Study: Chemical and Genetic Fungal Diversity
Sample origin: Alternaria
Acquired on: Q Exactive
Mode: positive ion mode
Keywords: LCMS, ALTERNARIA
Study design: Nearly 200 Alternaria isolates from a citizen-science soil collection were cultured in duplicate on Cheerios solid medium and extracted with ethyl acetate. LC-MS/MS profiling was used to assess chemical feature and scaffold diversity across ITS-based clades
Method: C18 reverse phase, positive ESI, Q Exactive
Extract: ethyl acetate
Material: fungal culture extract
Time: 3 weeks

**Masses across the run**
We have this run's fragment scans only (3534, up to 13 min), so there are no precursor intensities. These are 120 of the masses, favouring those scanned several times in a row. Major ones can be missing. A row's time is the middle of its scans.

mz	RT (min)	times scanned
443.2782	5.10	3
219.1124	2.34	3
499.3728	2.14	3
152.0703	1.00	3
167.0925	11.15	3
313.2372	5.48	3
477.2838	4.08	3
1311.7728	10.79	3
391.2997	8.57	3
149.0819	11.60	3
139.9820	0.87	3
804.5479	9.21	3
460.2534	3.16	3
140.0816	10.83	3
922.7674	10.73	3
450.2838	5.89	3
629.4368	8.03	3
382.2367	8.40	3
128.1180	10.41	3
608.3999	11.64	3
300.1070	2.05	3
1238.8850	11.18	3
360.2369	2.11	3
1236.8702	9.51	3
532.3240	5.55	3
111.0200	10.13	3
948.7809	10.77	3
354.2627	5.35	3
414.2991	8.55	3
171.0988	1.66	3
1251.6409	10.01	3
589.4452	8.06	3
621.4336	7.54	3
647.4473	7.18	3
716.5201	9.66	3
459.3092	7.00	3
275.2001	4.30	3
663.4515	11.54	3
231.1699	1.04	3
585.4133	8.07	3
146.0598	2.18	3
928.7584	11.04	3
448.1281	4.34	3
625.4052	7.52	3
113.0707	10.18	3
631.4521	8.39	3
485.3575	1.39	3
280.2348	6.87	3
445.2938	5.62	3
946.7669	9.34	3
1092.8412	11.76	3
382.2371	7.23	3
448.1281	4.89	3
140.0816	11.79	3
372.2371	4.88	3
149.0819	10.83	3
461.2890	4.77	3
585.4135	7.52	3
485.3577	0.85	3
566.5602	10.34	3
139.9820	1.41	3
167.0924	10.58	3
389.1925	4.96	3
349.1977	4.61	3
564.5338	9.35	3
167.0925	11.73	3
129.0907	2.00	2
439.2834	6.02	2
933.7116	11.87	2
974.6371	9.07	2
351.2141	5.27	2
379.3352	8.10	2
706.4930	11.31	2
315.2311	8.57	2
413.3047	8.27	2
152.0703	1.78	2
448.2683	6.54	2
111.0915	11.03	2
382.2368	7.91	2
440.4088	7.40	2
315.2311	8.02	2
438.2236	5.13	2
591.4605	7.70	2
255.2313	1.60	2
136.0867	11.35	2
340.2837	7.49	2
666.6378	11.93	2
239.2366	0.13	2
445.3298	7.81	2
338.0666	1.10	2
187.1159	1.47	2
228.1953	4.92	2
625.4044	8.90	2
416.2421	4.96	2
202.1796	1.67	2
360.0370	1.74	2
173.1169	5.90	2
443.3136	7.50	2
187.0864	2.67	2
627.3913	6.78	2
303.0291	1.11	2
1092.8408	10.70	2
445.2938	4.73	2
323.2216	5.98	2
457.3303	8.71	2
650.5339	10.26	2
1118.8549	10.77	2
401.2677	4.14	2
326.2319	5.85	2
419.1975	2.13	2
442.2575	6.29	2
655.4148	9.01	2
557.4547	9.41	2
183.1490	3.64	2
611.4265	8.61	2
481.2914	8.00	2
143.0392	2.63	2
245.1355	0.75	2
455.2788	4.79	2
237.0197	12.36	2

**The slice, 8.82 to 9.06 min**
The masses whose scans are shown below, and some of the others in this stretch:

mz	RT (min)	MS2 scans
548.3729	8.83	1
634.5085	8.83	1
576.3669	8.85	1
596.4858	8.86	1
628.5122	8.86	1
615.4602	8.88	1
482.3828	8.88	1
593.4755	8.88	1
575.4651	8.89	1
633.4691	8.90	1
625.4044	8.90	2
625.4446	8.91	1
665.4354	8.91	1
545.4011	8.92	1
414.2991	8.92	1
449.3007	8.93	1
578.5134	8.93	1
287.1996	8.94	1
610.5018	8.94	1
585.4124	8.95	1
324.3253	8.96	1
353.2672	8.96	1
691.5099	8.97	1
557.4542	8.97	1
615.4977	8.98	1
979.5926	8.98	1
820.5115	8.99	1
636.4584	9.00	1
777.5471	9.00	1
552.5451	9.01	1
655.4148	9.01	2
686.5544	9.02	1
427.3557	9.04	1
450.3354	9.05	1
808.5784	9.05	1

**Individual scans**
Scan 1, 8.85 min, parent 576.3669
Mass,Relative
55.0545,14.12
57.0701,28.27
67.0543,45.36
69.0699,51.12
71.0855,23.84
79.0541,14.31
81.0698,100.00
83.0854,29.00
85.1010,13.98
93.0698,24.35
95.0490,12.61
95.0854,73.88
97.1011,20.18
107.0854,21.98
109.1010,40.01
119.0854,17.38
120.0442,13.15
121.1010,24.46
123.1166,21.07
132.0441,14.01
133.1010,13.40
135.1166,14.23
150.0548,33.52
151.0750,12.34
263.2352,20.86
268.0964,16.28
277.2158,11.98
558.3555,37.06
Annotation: The ion is best explained as C36H50NO5+.
Peaks: 55.0545 C4H7+ | 57.0701 C4H9+ | 67.0543 C5H7+ | 69.0699 C5H9+ | 71.0855 C5H11+ | 79.0541 C6H7+ | 81.0698 C6H9+ | 83.0854 C6H11+ | 85.1010 C6H13+ | 93.0698 C7H9+ | 95.0490 C6H7O+ | 95.0854 C7H11+ | 97.1011 C7H13+ | 107.0854 C8H11+ | 109.1010 C8H13+ | 119.0854 C9H11+ | 120.0442 C7H6NO+ | 123.1166 C9H15+ | 132.0441 C8H6NO+ | 133.1010 C10H13+ | 135.1166 C10H15+ | 150.0548 C8H8NO2+ | 151.0750 C9H11O2+ | 268.0964 C16H14NO3+ | 277.2158 C18H29O2+ | 558.3555 C36H48NO4+

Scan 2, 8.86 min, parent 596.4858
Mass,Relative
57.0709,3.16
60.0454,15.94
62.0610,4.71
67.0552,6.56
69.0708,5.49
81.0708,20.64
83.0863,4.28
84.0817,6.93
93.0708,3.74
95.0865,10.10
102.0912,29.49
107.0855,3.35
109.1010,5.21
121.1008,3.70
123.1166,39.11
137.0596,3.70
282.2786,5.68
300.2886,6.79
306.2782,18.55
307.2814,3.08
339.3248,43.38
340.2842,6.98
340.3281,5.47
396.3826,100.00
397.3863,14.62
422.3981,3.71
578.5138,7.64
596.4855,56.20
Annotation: Ion C35H66NO6+, likely [M+H]+ of C35H65NO6; structure open.
Structure candidates for C35H65NO6 [M+H]+, most likely first: CCCCCCCCCCCCCCCCCCCC(=O)OCCN1C(C)(C)CC(OC(=O)CCC(=O)O)CC1(C)C (in silico) 0.15 | not listed 0.85
Peaks: 83.0863 C6H11+ | 102.0912 C5H12NO+ | 109.1010 C8H13+ | 123.1166 C9H15+ | 282.2786 C18H36NO+ | 300.2886 C18H38NO2+ | 306.2782 C20H36NO+ | 339.3248 C22H43O2+ | 340.2842 C20H38NO3+ | 396.3826 C25H50NO2+ | 596.4855 C35H66NO6+ (precursor)

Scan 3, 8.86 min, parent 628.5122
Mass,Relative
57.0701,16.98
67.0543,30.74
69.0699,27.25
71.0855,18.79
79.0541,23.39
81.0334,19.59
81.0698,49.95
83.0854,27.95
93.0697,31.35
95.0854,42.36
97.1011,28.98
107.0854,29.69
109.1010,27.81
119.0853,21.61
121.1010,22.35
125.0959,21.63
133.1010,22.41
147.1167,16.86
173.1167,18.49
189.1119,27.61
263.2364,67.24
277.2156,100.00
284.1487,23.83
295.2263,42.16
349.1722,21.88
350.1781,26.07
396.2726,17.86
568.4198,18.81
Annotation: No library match. Candidate ion formulas, none certain: C36H70NO7+, score 0.49. Fragments with one fitting formula: 173.1167 C9H17O3+, 147.1167 C11H15+, 133.1010 C10H13+, 125.0959 C8H13O+, 119.0853 C9H11+, 109.1010 C8H13+, 107.0854 C8H11+, 97.1011 C7H13+, 95.0854 C7H11+, 93.0697 C7H9+, 83.0854 C6H11+, 81.0698 C6H9+, 81.0334 C5H5O+, 79.0541 C6H7+, 71.0855 C5H11+, 69.0699 C5H9+, 67.0543 C5H7+, 57.0701 C4H9+.

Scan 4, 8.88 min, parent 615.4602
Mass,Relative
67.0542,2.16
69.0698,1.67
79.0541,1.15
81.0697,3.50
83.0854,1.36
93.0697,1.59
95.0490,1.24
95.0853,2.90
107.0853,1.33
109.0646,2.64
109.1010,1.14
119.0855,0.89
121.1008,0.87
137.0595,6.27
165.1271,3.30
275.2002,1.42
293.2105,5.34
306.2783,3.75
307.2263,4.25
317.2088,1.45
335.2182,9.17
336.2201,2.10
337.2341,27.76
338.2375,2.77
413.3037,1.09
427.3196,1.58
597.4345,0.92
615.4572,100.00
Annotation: Ion formula probably C36H64NaO6+. A better scan would help confirm this.
Peaks: 67.0542 C5H7+ | 69.0698 C5H9+ | 79.0541 C6H7+ | 81.0697 C6H9+ | 83.0854 C6H11+ | 93.0697 C7H9+ | 95.0490 C6H7O+ | 95.0853 C7H11+ | 107.0853 C8H11+ | 109.0646 C7H9O+ | 109.1010 C8H13+ | 137.0595 C8H9O2+ | 165.1271 C11H17O+ | 275.2002 C18H27O2+ | 293.2105 C18H29O3+ | 307.2263 C19H31O3+ | 317.2088 C18H30NaO3+ | 335.2182 C18H32NaO4+ | 337.2341 C18H34NaO4+ | 615.4572 C36H64NaO6+ (precursor)

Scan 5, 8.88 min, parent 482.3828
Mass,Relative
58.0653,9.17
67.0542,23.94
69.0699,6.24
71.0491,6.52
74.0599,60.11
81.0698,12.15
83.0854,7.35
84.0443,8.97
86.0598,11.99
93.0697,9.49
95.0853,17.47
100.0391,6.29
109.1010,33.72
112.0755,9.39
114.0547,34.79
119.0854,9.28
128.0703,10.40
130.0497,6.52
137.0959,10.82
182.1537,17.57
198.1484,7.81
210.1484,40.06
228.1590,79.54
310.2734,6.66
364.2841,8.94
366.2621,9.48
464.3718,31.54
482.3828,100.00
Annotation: Ion formula C28H52NO5+; adduct and structure open.
Peaks: 58.0653 C3H8N+ | 67.0542 C5H7+ | 69.0699 C5H9+ | 71.0491 C4H7O+ | 74.0599 C3H8NO+ | 81.0698 C6H9+ | 83.0854 C6H11+ | 84.0443 C4H6NO+ | 86.0598 C4H8NO+ | 93.0697 C7H9+ | 95.0853 C7H11+ | 100.0391 C4H6NO2+ | 109.1010 C8H13+ | 112.0755 C6H10NO+ | 114.0547 C5H8NO2+ | 119.0854 C9H11+ | 128.0703 C6H10NO2+ | 130.0497 C5H8NO3+ | 137.0959 C9H13O+ | 182.1537 C11H20NO+ | 198.1484 C11H20NO2+ | 210.1484 C12H20NO2+ | 228.1590 C12H22NO3+ | 310.2734 C19H36NO2+ | 364.2841 C22H38NO3+ | 366.2621 C21H36NO4+ | 464.3718 C28H50NO4+ | 482.3828 C28H52NO5+ (precursor)

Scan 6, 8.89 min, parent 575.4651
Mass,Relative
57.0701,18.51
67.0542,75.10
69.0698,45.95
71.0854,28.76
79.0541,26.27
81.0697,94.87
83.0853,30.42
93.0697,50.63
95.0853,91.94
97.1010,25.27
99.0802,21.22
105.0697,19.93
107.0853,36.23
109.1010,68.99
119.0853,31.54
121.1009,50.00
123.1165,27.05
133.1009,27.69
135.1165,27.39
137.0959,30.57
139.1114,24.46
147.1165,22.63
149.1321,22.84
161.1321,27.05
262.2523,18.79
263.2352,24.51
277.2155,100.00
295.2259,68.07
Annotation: Ion formula probably C36H63O5+.
Peaks: 57.0701 C4H9+ | 67.0542 C5H7+ | 69.0698 C5H9+ | 71.0854 C5H11+ | 79.0541 C6H7+ | 81.0697 C6H9+ | 83.0853 C6H11+ | 93.0697 C7H9+ | 95.0853 C7H11+ | 97.1010 C7H13+ | 99.0802 C6H11O+ | 105.0697 C8H9+ | 107.0853 C8H11+ | 109.1010 C8H13+ | 119.0853 C9H11+ | 123.1165 C9H15+ | 133.1009 C10H13+ | 135.1165 C10H15+ | 137.0959 C9H13O+ | 139.1114 C9H15O+ | 147.1165 C11H15+ | 149.1321 C11H17+ | 161.1321 C12H17+ | 277.2155 C18H29O2+ | 295.2259 C18H31O3+

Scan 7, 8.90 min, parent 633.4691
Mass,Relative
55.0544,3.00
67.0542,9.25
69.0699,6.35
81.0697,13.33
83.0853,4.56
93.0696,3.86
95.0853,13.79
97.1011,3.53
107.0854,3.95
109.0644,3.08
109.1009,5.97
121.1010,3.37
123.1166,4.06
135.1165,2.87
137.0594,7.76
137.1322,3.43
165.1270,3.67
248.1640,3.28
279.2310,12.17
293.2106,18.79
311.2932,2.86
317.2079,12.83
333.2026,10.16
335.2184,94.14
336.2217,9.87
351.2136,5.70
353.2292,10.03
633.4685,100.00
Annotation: Ion formula probably C36H66NaO7+. This ion alone may not settle the call.
Peaks: 67.0542 C5H7+ | 69.0699 C5H9+ | 81.0697 C6H9+ | 83.0853 C6H11+ | 93.0696 C7H9+ | 95.0853 C7H11+ | 107.0854 C8H11+ | 109.1009 C8H13+ | 123.1166 C9H15+ | 137.0594 C8H9O2+ | 279.2310 C18H31O2+ | 293.2106 C18H29O3+ | 317.2079 C18H30NaO3+ | 333.2026 C18H30NaO4+ | 335.2184 C18H32NaO4+ | 351.2136 C18H32NaO5+ | 353.2292 C18H34NaO5+ | 633.4685 C36H66NaO7+ (precursor)

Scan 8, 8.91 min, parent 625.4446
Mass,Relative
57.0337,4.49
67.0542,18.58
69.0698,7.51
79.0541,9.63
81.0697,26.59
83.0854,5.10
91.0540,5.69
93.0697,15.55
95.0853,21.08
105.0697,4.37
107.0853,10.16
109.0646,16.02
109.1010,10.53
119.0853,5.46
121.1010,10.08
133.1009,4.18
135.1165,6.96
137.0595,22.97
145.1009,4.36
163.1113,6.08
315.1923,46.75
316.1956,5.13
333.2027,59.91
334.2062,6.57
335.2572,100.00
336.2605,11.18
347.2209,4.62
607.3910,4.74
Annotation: Ion formula probably C39H61O6+. A better scan would help confirm this.
Peaks: 57.0337 C3H5O+ | 67.0542 C5H7+ | 69.0698 C5H9+ | 79.0541 C6H7+ | 81.0697 C6H9+ | 83.0854 C6H11+ | 91.0540 C7H7+ | 93.0697 C7H9+ | 95.0853 C7H11+ | 105.0697 C8H9+ | 107.0853 C8H11+ | 109.0646 C7H9O+ | 109.1010 C8H13+ | 119.0853 C9H11+ | 133.1009 C10H13+ | 135.1165 C10H15+ | 137.0595 C8H9O2+ | 145.1009 C11H13+ | 163.1113 C11H15O+ | 335.2572 C21H35O3+ | 347.2209 C21H31O4+

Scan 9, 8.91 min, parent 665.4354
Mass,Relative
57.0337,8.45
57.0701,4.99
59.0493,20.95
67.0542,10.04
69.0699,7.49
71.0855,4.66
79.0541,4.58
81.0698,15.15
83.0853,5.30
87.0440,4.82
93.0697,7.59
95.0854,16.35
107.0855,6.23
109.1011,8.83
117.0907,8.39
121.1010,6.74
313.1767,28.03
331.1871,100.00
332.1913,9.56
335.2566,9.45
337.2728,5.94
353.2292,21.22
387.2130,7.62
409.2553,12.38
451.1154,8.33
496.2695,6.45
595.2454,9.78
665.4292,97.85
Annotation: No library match. No formula scored well. Fragments with one fitting formula: 117.0907 C6H13O2+, 109.1011 C8H13+, 107.0855 C8H11+, 95.0854 C7H11+, 93.0697 C7H9+, 83.0853 C6H11+, 81.0698 C6H9+, 69.0699 C5H9+, 67.0542 C5H7+, 59.0493 C3H7O+, 57.0337 C3H5O+.

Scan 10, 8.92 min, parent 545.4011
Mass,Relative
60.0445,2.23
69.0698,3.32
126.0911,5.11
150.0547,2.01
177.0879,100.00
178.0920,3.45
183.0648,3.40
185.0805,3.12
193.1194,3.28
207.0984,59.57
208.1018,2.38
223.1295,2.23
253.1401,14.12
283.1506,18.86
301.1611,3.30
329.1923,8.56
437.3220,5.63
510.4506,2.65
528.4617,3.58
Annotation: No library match. No formula scored well. Fragments with one fitting formula: 126.0911 C7H12NO+.

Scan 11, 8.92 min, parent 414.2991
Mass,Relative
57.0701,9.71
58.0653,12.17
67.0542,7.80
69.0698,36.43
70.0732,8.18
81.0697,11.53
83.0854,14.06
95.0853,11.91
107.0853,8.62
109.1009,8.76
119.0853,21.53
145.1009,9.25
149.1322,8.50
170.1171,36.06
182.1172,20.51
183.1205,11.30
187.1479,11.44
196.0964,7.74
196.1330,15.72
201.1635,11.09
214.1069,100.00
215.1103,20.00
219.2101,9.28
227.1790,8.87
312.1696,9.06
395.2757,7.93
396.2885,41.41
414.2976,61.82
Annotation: Ion C26H40NO3+, likely [M+H]+ of C26H39NO3; structure open.
Structure candidates for C26H39NO3 [M+H]+, most likely first: CC=C(C)C1C=CC2CC(C)CC(C)C2C1C(O)=C1C(=O)C(C(C)CC)N(C)C1=O 0.28 | Trichobotrysin E, CC=C(C)C1C(C)=CC2CCCC(C)C2C1C(O)=C1C(=O)C(C(C)CC)N(C)C1=O 0.17 | not listed 0.55
Peaks: 57.0701 C4H9+ | 58.0653 C3H8N+ | 67.0542 C5H7+ | 69.0698 C5H9+ | 81.0697 C6H9+ | 83.0854 C6H11+ | 95.0853 C7H11+ | 107.0853 C8H11+ | 109.1009 C8H13+ | 119.0853 C9H11+ | 145.1009 C11H13+ | 149.1322 C11H17+ | 170.1171 C9H16NO2+ | 182.1172 C10H16NO2+ | 187.1479 C14H19+ | 196.0964 C10H14NO3+ | 196.1330 C11H18NO2+ | 201.1635 C15H21+ | 219.2101 C16H27+ | 227.1790 C17H23+ | 396.2885 C26H38NO2+ | 414.2976 C26H40NO3+ (precursor)

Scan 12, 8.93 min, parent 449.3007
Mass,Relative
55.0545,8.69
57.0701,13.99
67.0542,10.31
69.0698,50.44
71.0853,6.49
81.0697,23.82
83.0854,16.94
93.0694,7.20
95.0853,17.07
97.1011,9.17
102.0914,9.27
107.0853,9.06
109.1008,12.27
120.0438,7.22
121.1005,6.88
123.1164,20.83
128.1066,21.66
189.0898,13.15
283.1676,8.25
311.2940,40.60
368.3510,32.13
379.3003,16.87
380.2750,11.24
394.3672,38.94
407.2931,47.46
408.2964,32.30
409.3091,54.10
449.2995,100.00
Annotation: Ion formula probably C28H42NaO3+. This ion alone may not settle the call.
Peaks: 55.0545 C4H7+ | 57.0701 C4H9+ | 67.0542 C5H7+ | 69.0698 C5H9+ | 71.0853 C5H11+ | 81.0697 C6H9+ | 83.0854 C6H11+ | 93.0694 C7H9+ | 95.0853 C7H11+ | 97.1011 C7H13+ | 107.0853 C8H11+ | 109.1008 C8H13+ | 123.1164 C9H15+ | 189.0898 C12H13O2+ | 311.2940 C20H39O2+ | 407.2931 C28H39O2+ | 409.3091 C28H41O2+ | 449.2995 C28H42NaO3+ (precursor)

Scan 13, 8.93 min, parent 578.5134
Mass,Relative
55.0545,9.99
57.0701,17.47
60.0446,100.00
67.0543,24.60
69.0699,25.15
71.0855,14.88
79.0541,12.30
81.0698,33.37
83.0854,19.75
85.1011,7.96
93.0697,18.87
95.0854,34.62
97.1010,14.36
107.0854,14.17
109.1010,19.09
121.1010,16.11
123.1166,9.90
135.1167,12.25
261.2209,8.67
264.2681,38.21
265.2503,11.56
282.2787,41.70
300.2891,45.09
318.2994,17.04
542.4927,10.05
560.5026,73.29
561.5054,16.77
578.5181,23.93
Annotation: Ion formula C36H68NO4+; adduct and structure open.
Peaks: 55.0545 C4H7+ | 57.0701 C4H9+ | 60.0446 C2H6NO+ | 67.0543 C5H7+ | 69.0699 C5H9+ | 71.0855 C5H11+ | 79.0541 C6H7+ | 81.0698 C6H9+ | 83.0854 C6H11+ | 85.1011 C6H13+ | 93.0697 C7H9+ | 95.0854 C7H11+ | 97.1010 C7H13+ | 107.0854 C8H11+ | 109.1010 C8H13+ | 123.1166 C9H15+ | 135.1167 C10H15+ | 261.2209 C18H29O+ | 264.2681 C18H34N+ | 282.2787 C18H36NO+ | 300.2891 C18H38NO2+ | 318.2994 C18H40NO3+ | 542.4927 C36H64NO2+ | 560.5026 C36H66NO3+ | 578.5181 C36H68NO4+ (precursor)

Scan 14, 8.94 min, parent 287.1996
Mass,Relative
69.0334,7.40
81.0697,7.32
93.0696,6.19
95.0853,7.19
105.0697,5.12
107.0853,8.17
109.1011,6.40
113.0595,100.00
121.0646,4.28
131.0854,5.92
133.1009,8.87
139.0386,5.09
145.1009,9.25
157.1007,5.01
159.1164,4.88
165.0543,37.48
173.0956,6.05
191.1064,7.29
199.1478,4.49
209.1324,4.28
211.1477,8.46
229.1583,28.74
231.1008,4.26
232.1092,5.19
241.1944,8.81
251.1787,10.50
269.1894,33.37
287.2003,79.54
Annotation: Ion formula C19H27O2+; adduct and structure open.
Peaks: 69.0334 C4H5O+ | 81.0697 C6H9+ | 93.0696 C7H9+ | 95.0853 C7H11+ | 105.0697 C8H9+ | 107.0853 C8H11+ | 109.1011 C8H13+ | 113.0595 C6H9O2+ | 121.0646 C8H9O+ | 131.0854 C10H11+ | 133.1009 C10H13+ | 145.1009 C11H13+ | 157.1007 C12H13+ | 159.1164 C12H15+ | 173.0956 C12H13O+ | 191.1064 C12H15O2+ | 199.1478 C15H19+ | 209.1324 C16H17+ | 211.1477 C16H19+ | 229.1583 C16H21O+ | 241.1944 C18H25+ | 251.1787 C19H23+ | 269.1894 C19H25O+ | 287.2003 C19H27O2+ (precursor)

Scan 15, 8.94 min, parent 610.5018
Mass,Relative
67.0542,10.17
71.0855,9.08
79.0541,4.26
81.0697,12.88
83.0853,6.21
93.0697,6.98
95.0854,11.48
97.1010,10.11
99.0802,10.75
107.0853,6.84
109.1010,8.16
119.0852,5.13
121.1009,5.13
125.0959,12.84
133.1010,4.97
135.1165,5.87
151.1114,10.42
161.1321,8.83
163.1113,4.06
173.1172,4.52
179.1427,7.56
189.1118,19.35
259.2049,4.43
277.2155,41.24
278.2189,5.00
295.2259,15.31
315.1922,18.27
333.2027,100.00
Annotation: Ion formula probably C36H68NO6+. This ion alone may not settle the call.
Peaks: 67.0542 C5H7+ | 71.0855 C5H11+ | 79.0541 C6H7+ | 81.0697 C6H9+ | 83.0853 C6H11+ | 93.0697 C7H9+ | 95.0854 C7H11+ | 97.1010 C7H13+ | 99.0802 C6H11O+ | 107.0853 C8H11+ | 109.1010 C8H13+ | 119.0852 C9H11+ | 125.0959 C8H13O+ | 133.1010 C10H13+ | 135.1165 C10H15+ | 151.1114 C10H15O+ | 161.1321 C12H17+ | 163.1113 C11H15O+ | 173.1172 C9H17O3+ | 179.1427 C12H19O+ | 189.1118 C9H17O4+ | 259.2049 C18H27O+ | 277.2155 C18H29O2+ | 295.2259 C18H31O3+

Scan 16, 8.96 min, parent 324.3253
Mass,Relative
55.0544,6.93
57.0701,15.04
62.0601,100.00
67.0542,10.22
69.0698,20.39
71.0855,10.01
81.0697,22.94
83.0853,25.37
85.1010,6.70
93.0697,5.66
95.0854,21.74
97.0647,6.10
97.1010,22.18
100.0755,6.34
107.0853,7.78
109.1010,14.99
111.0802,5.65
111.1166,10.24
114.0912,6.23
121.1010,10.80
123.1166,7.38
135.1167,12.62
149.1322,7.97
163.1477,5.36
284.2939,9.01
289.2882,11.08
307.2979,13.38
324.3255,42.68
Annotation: Ion formula C21H42NO+; adduct and structure open.
Peaks: 55.0544 C4H7+ | 57.0701 C4H9+ | 62.0601 C2H8NO+ | 67.0542 C5H7+ | 69.0698 C5H9+ | 71.0855 C5H11+ | 81.0697 C6H9+ | 83.0853 C6H11+ | 85.1010 C6H13+ | 93.0697 C7H9+ | 95.0854 C7H11+ | 97.0647 C6H9O+ | 97.1010 C7H13+ | 100.0755 C5H10NO+ | 107.0853 C8H11+ | 109.1010 C8H13+ | 111.0802 C7H11O+ | 111.1166 C8H15+ | 114.0912 C6H12NO+ | 123.1166 C9H15+ | 135.1167 C10H15+ | 149.1322 C11H17+ | 163.1477 C12H19+ | 284.2939 C18H38NO+ | 289.2882 C21H37+ | 324.3255 C21H42NO+ (precursor)

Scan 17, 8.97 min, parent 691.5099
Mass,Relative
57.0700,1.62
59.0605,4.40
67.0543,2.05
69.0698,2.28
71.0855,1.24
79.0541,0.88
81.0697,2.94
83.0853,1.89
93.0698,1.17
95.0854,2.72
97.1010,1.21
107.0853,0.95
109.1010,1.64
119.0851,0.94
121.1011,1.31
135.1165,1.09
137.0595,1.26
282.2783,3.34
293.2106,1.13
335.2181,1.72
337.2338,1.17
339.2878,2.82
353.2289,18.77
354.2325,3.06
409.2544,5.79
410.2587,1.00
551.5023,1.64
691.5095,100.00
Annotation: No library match. Candidate ion formulas, none certain: C37H67N6O6+, score 0.37. Fragments with one fitting formula: 137.0595 C8H9O2+, 135.1165 C10H15+, 119.0851 C9H11+, 109.1010 C8H13+, 107.0853 C8H11+, 97.1010 C7H13+, 95.0854 C7H11+, 93.0698 C7H9+, 83.0853 C6H11+, 81.0697 C6H9+, 71.0855 C5H11+, 69.0698 C5H9+, 67.0543 C5H7+, 59.0605 C2H7N2+, 57.0700 C4H9+.

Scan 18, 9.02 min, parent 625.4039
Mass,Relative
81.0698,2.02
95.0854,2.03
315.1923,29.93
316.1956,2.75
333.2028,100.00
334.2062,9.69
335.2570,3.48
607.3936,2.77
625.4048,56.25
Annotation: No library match. No formula scored well.

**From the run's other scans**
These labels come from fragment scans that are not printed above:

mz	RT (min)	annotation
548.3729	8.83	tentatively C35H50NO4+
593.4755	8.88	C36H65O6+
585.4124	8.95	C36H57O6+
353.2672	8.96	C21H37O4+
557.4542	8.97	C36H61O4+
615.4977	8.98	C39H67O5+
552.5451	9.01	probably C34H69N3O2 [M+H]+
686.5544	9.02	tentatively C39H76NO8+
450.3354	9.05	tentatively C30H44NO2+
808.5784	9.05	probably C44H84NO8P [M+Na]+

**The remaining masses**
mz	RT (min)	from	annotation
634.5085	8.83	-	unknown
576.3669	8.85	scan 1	C36H50NO5+
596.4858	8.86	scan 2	probably C35H65NO6 [M+H]+
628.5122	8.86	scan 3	unknown
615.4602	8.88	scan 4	tentatively C36H64NaO6+
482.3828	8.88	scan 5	C28H52NO5+
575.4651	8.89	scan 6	tentatively C36H63O5+
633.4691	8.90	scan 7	tentatively C36H66NaO7+
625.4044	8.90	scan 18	unknown
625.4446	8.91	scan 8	tentatively C39H61O6+
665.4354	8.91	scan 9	unknown
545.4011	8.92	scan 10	unknown
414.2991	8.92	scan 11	probably C26H39NO3 [M+H]+
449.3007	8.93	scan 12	tentatively C28H42NaO3+
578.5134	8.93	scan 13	C36H68NO4+
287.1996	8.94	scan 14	C19H27O2+
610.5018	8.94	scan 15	tentatively C36H68NO6+
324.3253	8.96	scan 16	C21H42NO+
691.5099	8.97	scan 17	unknown
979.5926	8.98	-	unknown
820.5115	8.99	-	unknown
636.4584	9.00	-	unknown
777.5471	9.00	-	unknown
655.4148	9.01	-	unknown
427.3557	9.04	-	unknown